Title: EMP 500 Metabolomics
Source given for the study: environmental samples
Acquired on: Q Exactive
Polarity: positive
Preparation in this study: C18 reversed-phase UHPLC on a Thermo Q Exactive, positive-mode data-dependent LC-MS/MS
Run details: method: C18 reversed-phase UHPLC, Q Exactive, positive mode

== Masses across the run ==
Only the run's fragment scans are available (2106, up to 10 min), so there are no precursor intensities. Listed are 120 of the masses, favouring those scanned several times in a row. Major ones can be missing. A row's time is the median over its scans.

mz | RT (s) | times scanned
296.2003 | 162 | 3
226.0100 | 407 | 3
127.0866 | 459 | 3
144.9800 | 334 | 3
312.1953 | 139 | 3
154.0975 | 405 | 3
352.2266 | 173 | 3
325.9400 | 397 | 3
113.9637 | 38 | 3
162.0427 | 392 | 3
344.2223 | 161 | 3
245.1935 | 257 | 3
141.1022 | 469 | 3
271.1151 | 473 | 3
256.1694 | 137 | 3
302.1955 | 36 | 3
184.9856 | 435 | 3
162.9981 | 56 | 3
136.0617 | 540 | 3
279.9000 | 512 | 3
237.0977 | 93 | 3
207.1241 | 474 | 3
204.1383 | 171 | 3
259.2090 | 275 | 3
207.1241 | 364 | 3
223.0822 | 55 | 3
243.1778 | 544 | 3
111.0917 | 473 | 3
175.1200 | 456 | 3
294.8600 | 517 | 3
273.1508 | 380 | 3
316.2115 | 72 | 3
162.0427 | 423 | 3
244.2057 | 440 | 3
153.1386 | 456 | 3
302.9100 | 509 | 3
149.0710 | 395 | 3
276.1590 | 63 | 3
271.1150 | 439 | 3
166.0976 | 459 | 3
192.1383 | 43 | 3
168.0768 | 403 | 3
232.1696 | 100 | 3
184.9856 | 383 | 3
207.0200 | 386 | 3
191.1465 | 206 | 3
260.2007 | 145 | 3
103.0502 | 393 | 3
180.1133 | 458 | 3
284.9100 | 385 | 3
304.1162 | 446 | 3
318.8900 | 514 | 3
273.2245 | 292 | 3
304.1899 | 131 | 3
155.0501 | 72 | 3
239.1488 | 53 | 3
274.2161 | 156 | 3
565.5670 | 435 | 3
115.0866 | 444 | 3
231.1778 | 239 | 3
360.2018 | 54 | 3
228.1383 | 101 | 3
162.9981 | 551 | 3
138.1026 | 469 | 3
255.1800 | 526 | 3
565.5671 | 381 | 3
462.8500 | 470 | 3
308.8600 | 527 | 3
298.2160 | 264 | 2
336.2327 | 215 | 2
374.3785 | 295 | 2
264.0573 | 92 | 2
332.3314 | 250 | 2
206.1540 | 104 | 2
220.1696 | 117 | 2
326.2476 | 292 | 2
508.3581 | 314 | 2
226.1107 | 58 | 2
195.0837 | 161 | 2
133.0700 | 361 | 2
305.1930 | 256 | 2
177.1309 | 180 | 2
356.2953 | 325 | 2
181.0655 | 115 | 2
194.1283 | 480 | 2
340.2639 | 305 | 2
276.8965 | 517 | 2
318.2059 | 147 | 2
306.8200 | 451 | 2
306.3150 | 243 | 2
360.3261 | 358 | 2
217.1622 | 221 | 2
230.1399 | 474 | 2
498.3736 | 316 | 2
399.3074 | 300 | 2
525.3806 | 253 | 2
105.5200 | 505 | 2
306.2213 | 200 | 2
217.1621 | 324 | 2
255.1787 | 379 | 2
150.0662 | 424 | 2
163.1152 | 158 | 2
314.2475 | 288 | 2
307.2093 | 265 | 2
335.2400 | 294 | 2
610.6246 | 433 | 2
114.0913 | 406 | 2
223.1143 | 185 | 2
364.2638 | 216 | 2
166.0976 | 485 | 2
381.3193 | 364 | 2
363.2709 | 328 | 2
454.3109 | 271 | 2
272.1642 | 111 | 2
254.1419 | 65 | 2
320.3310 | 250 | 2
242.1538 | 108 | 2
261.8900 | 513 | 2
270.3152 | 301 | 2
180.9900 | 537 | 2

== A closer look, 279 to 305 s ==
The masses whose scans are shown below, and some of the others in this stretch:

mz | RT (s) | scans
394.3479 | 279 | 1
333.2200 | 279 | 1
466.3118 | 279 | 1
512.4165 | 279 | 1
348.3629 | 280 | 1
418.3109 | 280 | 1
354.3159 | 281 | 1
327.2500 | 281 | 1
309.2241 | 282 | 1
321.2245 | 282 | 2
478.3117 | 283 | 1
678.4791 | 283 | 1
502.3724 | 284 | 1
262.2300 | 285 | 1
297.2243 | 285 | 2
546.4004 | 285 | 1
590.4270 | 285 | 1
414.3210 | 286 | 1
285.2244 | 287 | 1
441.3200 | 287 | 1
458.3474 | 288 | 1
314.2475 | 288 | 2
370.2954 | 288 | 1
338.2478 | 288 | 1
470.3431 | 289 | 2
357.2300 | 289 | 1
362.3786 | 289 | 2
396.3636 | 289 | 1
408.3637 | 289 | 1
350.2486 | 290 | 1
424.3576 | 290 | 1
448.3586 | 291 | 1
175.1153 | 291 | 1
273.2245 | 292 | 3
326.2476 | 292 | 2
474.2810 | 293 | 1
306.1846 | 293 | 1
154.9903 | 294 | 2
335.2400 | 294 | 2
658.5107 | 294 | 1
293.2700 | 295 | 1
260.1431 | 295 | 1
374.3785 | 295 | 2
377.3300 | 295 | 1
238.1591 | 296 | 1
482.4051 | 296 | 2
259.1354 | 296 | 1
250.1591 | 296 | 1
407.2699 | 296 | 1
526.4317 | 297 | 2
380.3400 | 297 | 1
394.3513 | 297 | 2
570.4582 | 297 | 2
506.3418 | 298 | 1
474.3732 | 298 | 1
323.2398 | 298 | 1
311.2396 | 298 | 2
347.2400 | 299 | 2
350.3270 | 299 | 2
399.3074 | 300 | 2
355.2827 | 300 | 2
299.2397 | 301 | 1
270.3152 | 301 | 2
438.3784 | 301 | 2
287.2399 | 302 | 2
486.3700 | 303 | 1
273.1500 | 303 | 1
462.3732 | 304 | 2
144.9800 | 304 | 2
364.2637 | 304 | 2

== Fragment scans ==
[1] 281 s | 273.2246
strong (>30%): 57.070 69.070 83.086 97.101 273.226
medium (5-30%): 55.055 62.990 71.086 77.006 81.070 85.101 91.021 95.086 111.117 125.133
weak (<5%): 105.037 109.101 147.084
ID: Fragments with one fitting formula: 125.133 C9H17+, 111.117 C8H15+, 97.101 C7H13+, 85.101 C6H13+, 83.086 C6H11+, 71.086 C5H11+, 69.070 C5H9+, 57.070 C4H9+, 55.055 C4H7+. Candidate ion formulas, none certain: C16H33OS+, score 0.46. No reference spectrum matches.

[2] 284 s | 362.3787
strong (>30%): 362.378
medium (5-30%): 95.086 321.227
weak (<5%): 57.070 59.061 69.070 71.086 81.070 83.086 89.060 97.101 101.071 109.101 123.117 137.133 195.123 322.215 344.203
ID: Tentative composition C25H48N+.
Peak formulas, by exact mass:
57.070 = C4H9+
69.070 = C5H9+
71.086 = C5H11+
81.070 = C6H9+
83.086 = C6H11+
95.086 = C7H11+
97.101 = C7H13+
109.101 = C8H13+
123.117 = C9H15+
137.133 = C10H17+
362.378 = C25H48N+ precursor

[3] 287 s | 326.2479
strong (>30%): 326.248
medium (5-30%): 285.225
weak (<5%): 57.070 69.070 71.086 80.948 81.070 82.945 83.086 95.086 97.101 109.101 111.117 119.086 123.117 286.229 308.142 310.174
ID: Tentative composition C22H32NO+.

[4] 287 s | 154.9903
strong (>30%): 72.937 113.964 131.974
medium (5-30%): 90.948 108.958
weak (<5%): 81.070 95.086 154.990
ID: Reads as inorganic or metal-containing ion.

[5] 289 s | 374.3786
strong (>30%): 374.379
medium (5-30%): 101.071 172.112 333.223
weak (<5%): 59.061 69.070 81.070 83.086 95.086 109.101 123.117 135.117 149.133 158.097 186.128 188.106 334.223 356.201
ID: Fragments with one fitting formula: 172.112 C12H14N+, 158.097 C11H12N+, 149.133 C11H17+, 135.117 C10H15+, 123.117 C9H15+, 109.101 C8H13+, 101.071 C4H9N2O+, 95.086 C7H11+, 83.086 C6H11+, 81.070 C6H9+, 69.070 C5H9+, 59.061 C2H7N2+. No confident formula. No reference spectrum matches.

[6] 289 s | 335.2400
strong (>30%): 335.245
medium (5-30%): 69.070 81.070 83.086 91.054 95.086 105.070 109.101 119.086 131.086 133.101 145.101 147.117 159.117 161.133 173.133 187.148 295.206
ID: Candidate ion formulas, none certain: C21H35OS+, score 0.74. Assuming C21H35OS+: fragment formulas: 187.148 C14H19+, 173.133 C13H17+, 161.133 C12H17+, 159.117 C12H15+, 147.117 C11H15+, 145.101 C11H13+, 133.101 C10H13+, 131.086 C10H11+, 119.086 C9H11+, 109.101 C8H13+, 105.070 C8H9+, 95.086 C7H11+, 91.054 C7H7+, 83.086 C6H11+, 81.070 C6H9+, 69.070 C5H9+. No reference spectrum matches.

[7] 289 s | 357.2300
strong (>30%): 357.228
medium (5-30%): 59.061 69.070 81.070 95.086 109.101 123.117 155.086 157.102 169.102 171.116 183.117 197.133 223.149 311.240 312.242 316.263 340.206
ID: Fragments with one fitting formula: 171.116 C13H15+, 169.102 C13H13+, 157.102 C12H13+, 155.086 C12H11+, 123.117 C9H15+, 109.101 C8H13+, 95.086 C7H11+, 81.070 C6H9+, 69.070 C5H9+, 59.061 C2H7N2+. Candidate ion formulas, none certain: C17H33N4O2S+, score 0.31. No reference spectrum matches.

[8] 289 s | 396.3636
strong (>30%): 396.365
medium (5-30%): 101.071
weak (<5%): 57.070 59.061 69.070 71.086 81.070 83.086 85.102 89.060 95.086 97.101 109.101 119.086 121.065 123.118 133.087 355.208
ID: Fragments with one fitting formula: 133.087 C6H13O3+, 123.118 C9H15+, 119.086 C9H11+, 109.101 C8H13+, 101.071 C4H9N2O+, 97.101 C7H13+, 95.086 C7H11+, 89.060 C4H9O2+, 85.102 C6H13+, 83.086 C6H11+, 81.070 C6H9+, 71.086 C5H11+, 69.070 C5H9+, 59.061 C2H7N2+, 57.070 C4H9+. Often a marker: 89.060 (polyethylene glycol unit); isomers are possible. No confident formula. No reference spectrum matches.

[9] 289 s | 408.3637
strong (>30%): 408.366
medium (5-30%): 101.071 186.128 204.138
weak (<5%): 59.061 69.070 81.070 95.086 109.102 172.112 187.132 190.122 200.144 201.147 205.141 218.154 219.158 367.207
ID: Fragments with one fitting formula: 172.112 C12H14N+, 109.102 C8H13+, 101.071 C4H9N2O+, 95.086 C7H11+, 81.070 C6H9+, 69.070 C5H9+, 59.061 C2H7N2+. No confident formula. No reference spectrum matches.

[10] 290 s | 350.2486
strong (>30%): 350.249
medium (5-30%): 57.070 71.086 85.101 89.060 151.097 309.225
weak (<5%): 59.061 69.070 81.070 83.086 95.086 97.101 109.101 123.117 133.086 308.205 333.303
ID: Fragments with one fitting formula: 133.086 C6H13O3+, 123.117 C9H15+, 109.101 C8H13+, 97.101 C7H13+, 95.086 C7H11+, 89.060 C4H9O2+, 85.101 C6H13+, 83.086 C6H11+, 81.070 C6H9+, 71.086 C5H11+, 69.070 C5H9+, 59.061 C2H7N2+, 57.070 C4H9+. Often a marker: 89.060 (polyethylene glycol unit); isomers are possible. No confident formula. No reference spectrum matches.

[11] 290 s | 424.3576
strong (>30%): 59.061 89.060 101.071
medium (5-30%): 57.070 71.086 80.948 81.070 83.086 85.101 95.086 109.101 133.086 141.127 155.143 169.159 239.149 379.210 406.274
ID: Fragments with one fitting formula: 169.159 C11H21O+, 155.143 C10H19O+, 133.086 C6H13O3+, 109.101 C8H13+, 101.071 C4H9N2O+, 95.086 C7H11+, 89.060 C4H9O2+, 85.101 C6H13+, 83.086 C6H11+, 81.070 C6H9+, 71.086 C5H11+, 59.061 C2H7N2+, 57.070 C4H9+. Often a marker: 133.086 (polyethylene glycol unit), 89.060 (polyethylene glycol unit); isomers are possible. No confident formula. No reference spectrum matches.

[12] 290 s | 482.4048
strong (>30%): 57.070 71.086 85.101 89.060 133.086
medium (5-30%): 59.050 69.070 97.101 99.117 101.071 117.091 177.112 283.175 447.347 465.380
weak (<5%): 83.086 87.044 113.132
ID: Likely formula C25H52O7 ([M+NH4]+, ion C25H56NO7+). Class: Organooxygen compounds.
Peak formulas, by exact mass:
57.070 = C4H9+
59.050 = C3H7O+
69.070 = C5H9+
71.086 = C5H11+
83.086 = C6H11+
85.101 = C6H13+
87.044 = C4H7O2+
97.101 = C7H13+
99.117 = C7H15+
113.132 = C8H17+
117.091 = C6H13O2+
283.175 = C12H27O7+
465.380 = C25H53O7+ (NH3 lost)

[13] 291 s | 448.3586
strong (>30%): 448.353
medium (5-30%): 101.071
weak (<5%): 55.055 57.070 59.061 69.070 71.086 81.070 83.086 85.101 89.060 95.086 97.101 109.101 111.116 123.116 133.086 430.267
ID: Fragments with one fitting formula: 123.116 C9H15+, 111.116 C8H15+, 109.101 C8H13+, 101.071 C4H9N2O+, 97.101 C7H13+, 95.086 C7H11+, 89.060 C4H9O2+, 85.101 C6H13+, 83.086 C6H11+, 81.070 C6H9+, 71.086 C5H11+, 69.070 C5H9+, 59.061 C2H7N2+, 57.070 C4H9+, 55.055 C4H7+. Often a marker: 89.060 (polyethylene glycol unit); isomers are possible. No confident formula. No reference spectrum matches.

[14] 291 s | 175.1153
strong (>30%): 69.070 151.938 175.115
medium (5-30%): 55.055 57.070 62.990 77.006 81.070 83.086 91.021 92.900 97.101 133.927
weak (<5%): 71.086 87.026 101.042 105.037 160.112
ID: Tentative composition C9H19OS+.
Candidates for C9H18OS [M+H]+, with the chance of each:
CCCCCCCCC=S=O (in silico): 13%
none of these: 87%
Peak formulas, by exact mass:
55.055 = C4H7+
57.070 = C4H9+
62.990 = CH3OS+
69.070 = C5H9+
71.086 = C5H11+
77.006 = C2H5OS+ (C7H14 lost)
81.070 = C6H9+
83.086 = C6H11+ (C3H8OS lost)
87.026 = C4H7S+ (C5H12O lost)
91.021 = C3H7OS+ (C6H12 lost)
97.101 = C7H13+ (C2H6OS lost)
101.042 = C5H9S+ (C4H10O lost)
105.037 = C4H9OS+ (C5H10 lost)
175.115 = C9H19OS+ precursor

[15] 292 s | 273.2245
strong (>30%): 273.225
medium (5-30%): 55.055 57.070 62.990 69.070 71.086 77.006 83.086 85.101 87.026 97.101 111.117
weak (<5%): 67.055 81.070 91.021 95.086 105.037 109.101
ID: Candidate ion formulas, none certain: C16H33OS+, score 0.59. If right, neutral C16H32OS, [M+H]+. Assuming C16H33OS+: fragment formulas: 111.117 C8H15+, 109.101 C8H13+, 105.037 C4H9OS+, 97.101 C7H13+, 95.086 C7H11+, 91.021 C3H7OS+, 87.026 C4H7S+, 85.101 C6H13+, 83.086 C6H11+, 81.070 C6H9+, 77.006 C2H5OS+, 71.086 C5H11+, 69.070 C5H9+, 67.055 C5H7+, 62.990 CH3OS+, 57.070 C4H9+, 55.055 C4H7+. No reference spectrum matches.

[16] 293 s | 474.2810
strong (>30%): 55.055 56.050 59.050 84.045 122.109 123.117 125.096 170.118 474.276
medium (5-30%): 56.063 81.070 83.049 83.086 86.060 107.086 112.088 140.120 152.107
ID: Likely formula C22H36N2O8 ([M+NH4]+, ion C22H40N3O8+). Another ion of the same compound would help confirm this.
Peak formulas, by exact mass:
55.055 = C4H7+
56.050 = C3H6N+
59.050 = C3H7O+
81.070 = C6H9+
83.049 = C5H7O+
83.086 = C6H11+
84.045 = C4H6NO+
86.060 = C4H8NO+
107.086 = C8H11+
123.117 = C9H15+
125.096 = C8H13O+
152.107 = C9H14NO+
170.118 = C9H16NO2+
474.276 = C22H40N3O8+ precursor

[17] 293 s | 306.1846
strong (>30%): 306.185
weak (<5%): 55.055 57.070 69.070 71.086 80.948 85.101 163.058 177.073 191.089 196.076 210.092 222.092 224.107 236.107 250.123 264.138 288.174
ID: Tentative composition C21H24NO+.
Peak formulas, by exact mass:
55.055 = C4H7+
57.070 = C4H9+
69.070 = C5H9+
71.086 = C5H11+
85.101 = C6H13+
196.076 = C13H10NO+
210.092 = C14H12NO+ (C7H12 lost)
222.092 = C15H12NO+ (C6H12 lost)
224.107 = C15H14NO+ (C6H10 lost)
236.107 = C16H14NO+ (C5H10 lost)
250.123 = C17H16NO+ (C4H8 lost)
264.138 = C18H18NO+ (C3H6 lost)
288.174 = C21H22N+ (H2O lost)
306.185 = C21H24NO+ precursor

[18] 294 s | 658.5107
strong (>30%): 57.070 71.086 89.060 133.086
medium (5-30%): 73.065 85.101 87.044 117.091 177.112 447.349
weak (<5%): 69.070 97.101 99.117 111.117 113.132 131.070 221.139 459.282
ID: [M+NH4]+ of C33H68O11; a weak lead is C13-Alcohol-10-ethoxylate, CCCCCCCCCCCCCOCCOCCOCCOCCOCCOCCOCCOCCOCCOCCO or something close to it.
Candidates for C33H68O11 [M+NH4]+, with the chance of each:
C13-Alcohol-10-ethoxylate, CCCCCCCCCCCCCOCCOCCOCCOCCOCCOCCOCCOCCOCCOCCO: 38%
CC(C)CCCCCCCCCCOCCOCCOCCOCCOCCOCCOCCOCCOCCOCCO: 4%
none of these: 58%
Peak formulas, by exact mass:
57.070 = C4H9+
71.086 = C5H11+
73.065 = C4H9O+
85.101 = C6H13+
87.044 = C4H7O2+
89.060 = C4H9O2+
99.117 = C7H15+
117.091 = C6H13O2+
133.086 = C6H13O3+
177.112 = C8H17O4+

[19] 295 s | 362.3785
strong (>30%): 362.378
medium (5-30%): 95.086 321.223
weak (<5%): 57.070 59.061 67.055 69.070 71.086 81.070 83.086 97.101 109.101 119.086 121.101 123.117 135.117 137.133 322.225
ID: Tentative composition C25H48N+.
Peak formulas, by exact mass:
57.070 = C4H9+
67.055 = C5H7+
69.070 = C5H9+
71.086 = C5H11+
81.070 = C6H9+
83.086 = C6H11+
95.086 = C7H11+
97.101 = C7H13+
109.101 = C8H13+
119.086 = C9H11+
121.101 = C9H13+
123.117 = C9H15+
135.117 = C10H15+
137.133 = C10H17+
362.378 = C25H48N+ precursor

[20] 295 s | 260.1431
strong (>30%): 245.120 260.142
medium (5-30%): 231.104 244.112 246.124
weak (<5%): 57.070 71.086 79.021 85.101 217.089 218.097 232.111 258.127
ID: Likely formula C19H17N ([M+H]+, ion C19H18N+).
Peak formulas, by exact mass:
57.070 = C4H9+
71.086 = C5H11+
218.097 = C16H12N+ (C3H6 lost)
231.104 = C17H13N+•
232.111 = C17H14N+ (C2H4 lost)
244.112 = C18H14N+ (CH4 lost)
245.120 = C18H15N+•
260.142 = C19H18N+ precursor

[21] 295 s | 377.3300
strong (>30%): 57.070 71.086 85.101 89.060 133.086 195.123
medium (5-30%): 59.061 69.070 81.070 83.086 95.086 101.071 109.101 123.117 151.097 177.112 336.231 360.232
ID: Fragments with one fitting formula: 123.117 C9H15+, 109.101 C8H13+, 101.071 C4H9N2O+, 95.086 C7H11+, 89.060 C4H9O2+, 85.101 C6H13+, 83.086 C6H11+, 81.070 C6H9+, 71.086 C5H11+, 69.070 C5H9+, 59.061 C2H7N2+, 57.070 C4H9+. Often a marker: 89.060 (polyethylene glycol unit); isomers are possible. No confident formula. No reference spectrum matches.

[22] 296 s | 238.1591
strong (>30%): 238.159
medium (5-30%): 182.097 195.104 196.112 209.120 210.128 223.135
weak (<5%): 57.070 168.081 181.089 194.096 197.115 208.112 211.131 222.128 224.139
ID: Likely formula C17H19N ([M+H]+, ion C17H20N+). Class: Indoles and derivatives.
Peak formulas, by exact mass:
168.081 = C12H10N+ (C5H10 lost)
181.089 = C13H11N+•
182.097 = C13H12N+ (C4H8 lost)
194.096 = C14H12N+ (C3H8 lost)
195.104 = C14H13N+•
196.112 = C14H14N+ (C3H6 lost)
208.112 = C15H14N+ (C2H6 lost)
209.120 = C15H15N+•
210.128 = C15H16N+ (C2H4 lost)
222.128 = C16H16N+ (CH4 lost)
223.135 = C16H17N+•
238.159 = C17H20N+ precursor

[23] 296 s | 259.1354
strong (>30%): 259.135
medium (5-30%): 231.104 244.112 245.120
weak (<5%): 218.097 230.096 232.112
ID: Neutral losses: C2H4 to 231.104. Candidate ion formulas, none certain: C13H23O3S+, score 0.48. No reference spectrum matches.

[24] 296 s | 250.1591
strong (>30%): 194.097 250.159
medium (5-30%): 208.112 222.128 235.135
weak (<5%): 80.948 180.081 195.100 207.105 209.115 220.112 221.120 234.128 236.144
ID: Likely formula C18H19N ([M+H]+, ion C18H20N+).
Peak formulas, by exact mass:
180.081 = C13H10N+ (C5H10 lost)
194.097 = C14H12N+ (C4H8 lost)
208.112 = C15H14N+ (C3H6 lost)
221.120 = C16H15N+•
222.128 = C16H16N+ (C2H4 lost)
234.128 = C17H16N+ (CH4 lost)
235.135 = C17H17N+•
236.144 = C17H18N+ (CH2 lost)
250.159 = C18H20N+ precursor

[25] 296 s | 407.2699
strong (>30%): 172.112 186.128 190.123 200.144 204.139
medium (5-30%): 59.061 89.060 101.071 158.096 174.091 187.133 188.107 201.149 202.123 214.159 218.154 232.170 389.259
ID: Tentative composition C26H35N2O2+.
Peak formulas, by exact mass:
59.061 = C2H7N2+
101.071 = C4H9N2O+
158.096 = C11H12N+
172.112 = C12H14N+
174.091 = C11H12NO+
186.128 = C13H16N+
188.107 = C12H14NO+
190.123 = C12H16NO+
200.144 = C14H18N+
202.123 = C13H16NO+
204.139 = C13H18NO+
214.159 = C15H20N+
218.154 = C14H20NO+
232.170 = C15H22NO+
389.259 = C26H33N2O+ (H2O lost)

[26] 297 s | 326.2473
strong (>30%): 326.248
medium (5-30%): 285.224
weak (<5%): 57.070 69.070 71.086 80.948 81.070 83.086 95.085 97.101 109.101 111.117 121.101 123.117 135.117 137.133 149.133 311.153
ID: Tentative composition C22H32NO+.
Peak formulas, by exact mass:
57.070 = C4H9+
69.070 = C5H9+
71.086 = C5H11+
81.070 = C6H9+
83.086 = C6H11+
95.085 = C7H11+
97.101 = C7H13+
109.101 = C8H13+
111.117 = C8H15+
121.101 = C9H13+
123.117 = C9H15+
135.117 = C10H15+
137.133 = C10H17+
149.133 = C11H17+
326.248 = C22H32NO+ precursor

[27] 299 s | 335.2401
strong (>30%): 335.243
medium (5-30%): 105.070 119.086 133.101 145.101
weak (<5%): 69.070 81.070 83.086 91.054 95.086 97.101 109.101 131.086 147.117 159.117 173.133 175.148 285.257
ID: Candidate ion formulas, none certain: C21H35OS+, score 0.86. Assuming C21H35OS+: fragment formulas: 285.257 C21H33+, 175.148 C13H19+, 173.133 C13H17+, 159.117 C12H15+, 147.117 C11H15+, 145.101 C11H13+, 133.101 C10H13+, 131.086 C10H11+, 119.086 C9H11+, 109.101 C8H13+, 105.070 C8H9+, 97.101 C7H13+, 95.086 C7H11+, 91.054 C7H7+, 83.086 C6H11+, 81.070 C6H9+, 69.070 C5H9+. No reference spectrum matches.

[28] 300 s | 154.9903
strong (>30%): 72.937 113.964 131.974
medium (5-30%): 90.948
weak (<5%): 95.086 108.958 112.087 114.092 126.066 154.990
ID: Reads as inorganic or metal-containing ion.

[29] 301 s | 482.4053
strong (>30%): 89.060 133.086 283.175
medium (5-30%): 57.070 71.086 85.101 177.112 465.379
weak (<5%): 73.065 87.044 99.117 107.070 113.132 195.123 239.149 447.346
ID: Likely formula C25H52O7 ([M+NH4]+, ion C25H56NO7+). Class: Organooxygen compounds.
Candidates for C25H52O7 [M+NH4]+, with the chance of each:
CCCCCCCCCCCCCOCCOCCOCCOCCOCCOCCO: 28%
CCCCCCCCCCCC(C)OCCOCCOCCOCCOCCOCCO (in silico): 6%
none of these: 66%
Peak formulas, by exact mass:
57.070 = C4H9+
71.086 = C5H11+
85.101 = C6H13+
283.175 = C12H27O7+
465.379 = C25H53O7+ (NH3 lost)

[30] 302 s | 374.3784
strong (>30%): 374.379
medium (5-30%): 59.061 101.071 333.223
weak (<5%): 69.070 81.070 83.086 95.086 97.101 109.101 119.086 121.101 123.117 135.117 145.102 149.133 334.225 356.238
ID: Fragments with one fitting formula: 149.133 C11H17+, 145.102 C11H13+, 135.117 C10H15+, 123.117 C9H15+, 121.101 C9H13+, 119.086 C9H11+, 109.101 C8H13+, 101.071 C4H9N2O+, 97.101 C7H13+, 95.086 C7H11+, 83.086 C6H11+, 81.070 C6H9+, 69.070 C5H9+, 59.061 C2H7N2+. No confident formula. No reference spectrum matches.

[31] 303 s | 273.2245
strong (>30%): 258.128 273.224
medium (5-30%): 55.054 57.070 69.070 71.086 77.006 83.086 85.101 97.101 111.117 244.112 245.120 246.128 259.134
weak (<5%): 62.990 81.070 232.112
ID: Fragments with one fitting formula: 111.117 C8H15+, 97.101 C7H13+, 85.101 C6H13+, 83.086 C6H11+, 71.086 C5H11+, 69.070 C5H9+, 57.070 C4H9+, 55.054 C4H7+. No confident formula. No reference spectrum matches.

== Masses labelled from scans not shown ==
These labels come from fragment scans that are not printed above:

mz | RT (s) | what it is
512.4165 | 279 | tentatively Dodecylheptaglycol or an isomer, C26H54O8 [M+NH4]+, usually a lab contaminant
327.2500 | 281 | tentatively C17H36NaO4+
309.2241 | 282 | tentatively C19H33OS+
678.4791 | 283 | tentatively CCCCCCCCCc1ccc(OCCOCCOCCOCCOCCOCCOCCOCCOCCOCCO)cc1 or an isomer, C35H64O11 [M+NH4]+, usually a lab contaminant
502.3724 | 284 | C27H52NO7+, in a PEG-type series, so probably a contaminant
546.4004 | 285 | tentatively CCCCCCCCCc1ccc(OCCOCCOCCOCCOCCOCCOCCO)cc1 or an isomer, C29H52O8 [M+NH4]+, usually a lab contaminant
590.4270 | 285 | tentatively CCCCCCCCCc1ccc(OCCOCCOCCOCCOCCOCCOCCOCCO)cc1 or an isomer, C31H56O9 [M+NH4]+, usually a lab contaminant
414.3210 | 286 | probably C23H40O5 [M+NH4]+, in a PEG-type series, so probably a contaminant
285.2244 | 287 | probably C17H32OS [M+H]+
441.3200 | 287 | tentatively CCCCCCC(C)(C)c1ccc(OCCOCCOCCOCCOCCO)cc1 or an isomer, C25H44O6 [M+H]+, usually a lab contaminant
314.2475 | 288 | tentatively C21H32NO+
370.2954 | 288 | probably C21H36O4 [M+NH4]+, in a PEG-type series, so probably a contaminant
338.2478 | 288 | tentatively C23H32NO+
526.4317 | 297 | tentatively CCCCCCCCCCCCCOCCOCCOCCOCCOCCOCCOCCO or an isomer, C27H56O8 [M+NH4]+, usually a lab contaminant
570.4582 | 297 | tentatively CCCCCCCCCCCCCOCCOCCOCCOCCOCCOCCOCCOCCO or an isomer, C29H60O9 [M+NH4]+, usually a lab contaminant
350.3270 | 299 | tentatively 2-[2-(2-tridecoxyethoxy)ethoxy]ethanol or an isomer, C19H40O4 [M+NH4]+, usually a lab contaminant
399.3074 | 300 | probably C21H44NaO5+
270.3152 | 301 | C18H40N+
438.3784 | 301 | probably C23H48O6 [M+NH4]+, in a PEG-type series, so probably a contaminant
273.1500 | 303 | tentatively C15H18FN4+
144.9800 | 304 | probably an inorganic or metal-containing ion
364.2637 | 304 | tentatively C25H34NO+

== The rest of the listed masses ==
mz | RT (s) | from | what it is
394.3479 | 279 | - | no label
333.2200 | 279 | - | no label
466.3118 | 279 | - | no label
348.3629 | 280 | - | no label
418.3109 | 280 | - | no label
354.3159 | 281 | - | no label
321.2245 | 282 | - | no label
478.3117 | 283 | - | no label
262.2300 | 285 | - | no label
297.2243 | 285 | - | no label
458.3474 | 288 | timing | probably [M+NH4]+ of the molecule that gives 441.3200 (tentatively CCCCCCC(C)(C)c1ccc(OCCOCCOCCOCCOCCO)cc1 or an isomer), usually a lab contaminant
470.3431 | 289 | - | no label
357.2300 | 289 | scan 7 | no label
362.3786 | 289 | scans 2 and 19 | tentatively C25H48N+
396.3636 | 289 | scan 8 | no label
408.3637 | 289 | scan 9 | no label
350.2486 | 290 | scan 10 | no label
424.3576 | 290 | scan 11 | no label
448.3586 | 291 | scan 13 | no label
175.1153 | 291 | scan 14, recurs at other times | tentatively C9H19OS+ (perhaps background, or a peak's tail)
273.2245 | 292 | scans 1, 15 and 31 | no label
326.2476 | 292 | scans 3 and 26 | tentatively C22H32NO+
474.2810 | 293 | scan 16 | probably C22H36N2O8 [M+NH4]+
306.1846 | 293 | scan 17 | tentatively C21H24NO+
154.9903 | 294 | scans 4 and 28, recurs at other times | probably an inorganic or metal-containing ion (perhaps background, or a peak's tail)
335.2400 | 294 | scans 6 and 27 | no label
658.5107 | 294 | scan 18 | tentatively C13-Alcohol-10-ethoxylate or an isomer, C33H68O11 [M+NH4]+, usually a lab contaminant
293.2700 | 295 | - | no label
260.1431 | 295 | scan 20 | probably C19H17N [M+H]+
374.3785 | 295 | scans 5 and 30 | no label
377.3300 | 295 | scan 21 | no label
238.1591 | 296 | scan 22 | probably C17H19N [M+H]+
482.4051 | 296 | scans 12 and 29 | probably C25H52O7 [M+NH4]+, in a PEG-type series, so probably a contaminant
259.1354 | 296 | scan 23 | no label
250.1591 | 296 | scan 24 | probably C18H19N [M+H]+
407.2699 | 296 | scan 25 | tentatively C26H35N2O2+
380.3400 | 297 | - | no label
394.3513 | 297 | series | likely an ethoxylated polymer, one of a series with steps of C2H4O
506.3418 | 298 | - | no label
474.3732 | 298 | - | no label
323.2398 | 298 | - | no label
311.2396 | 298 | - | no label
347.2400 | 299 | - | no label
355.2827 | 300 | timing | probably [M+Na]+ of the molecule that gives 350.3270 (tentatively 2-[2-(2-tridecoxyethoxy)ethoxy]ethanol or an isomer), usually a lab contaminant
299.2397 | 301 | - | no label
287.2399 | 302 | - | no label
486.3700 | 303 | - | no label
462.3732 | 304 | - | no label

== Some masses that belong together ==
- At 287 s, 2 masses probably come from one molecule, tentatively CCCCCCC(C)(C)c1ccc(OCCOCCOCCOCCOCCO)cc1 or an isomer (C25H44O6), usually a lab contaminant: 441.3200 [M+H]+ and 458.3474 [M+NH4]+.
- At 299 s, 2 masses probably come from one molecule, tentatively 2-[2-(2-tridecoxyethoxy)ethoxy]ethanol or an isomer (C19H40O4), usually a lab contaminant: 350.3270 [M+NH4]+ and 355.2827 [M+Na]+.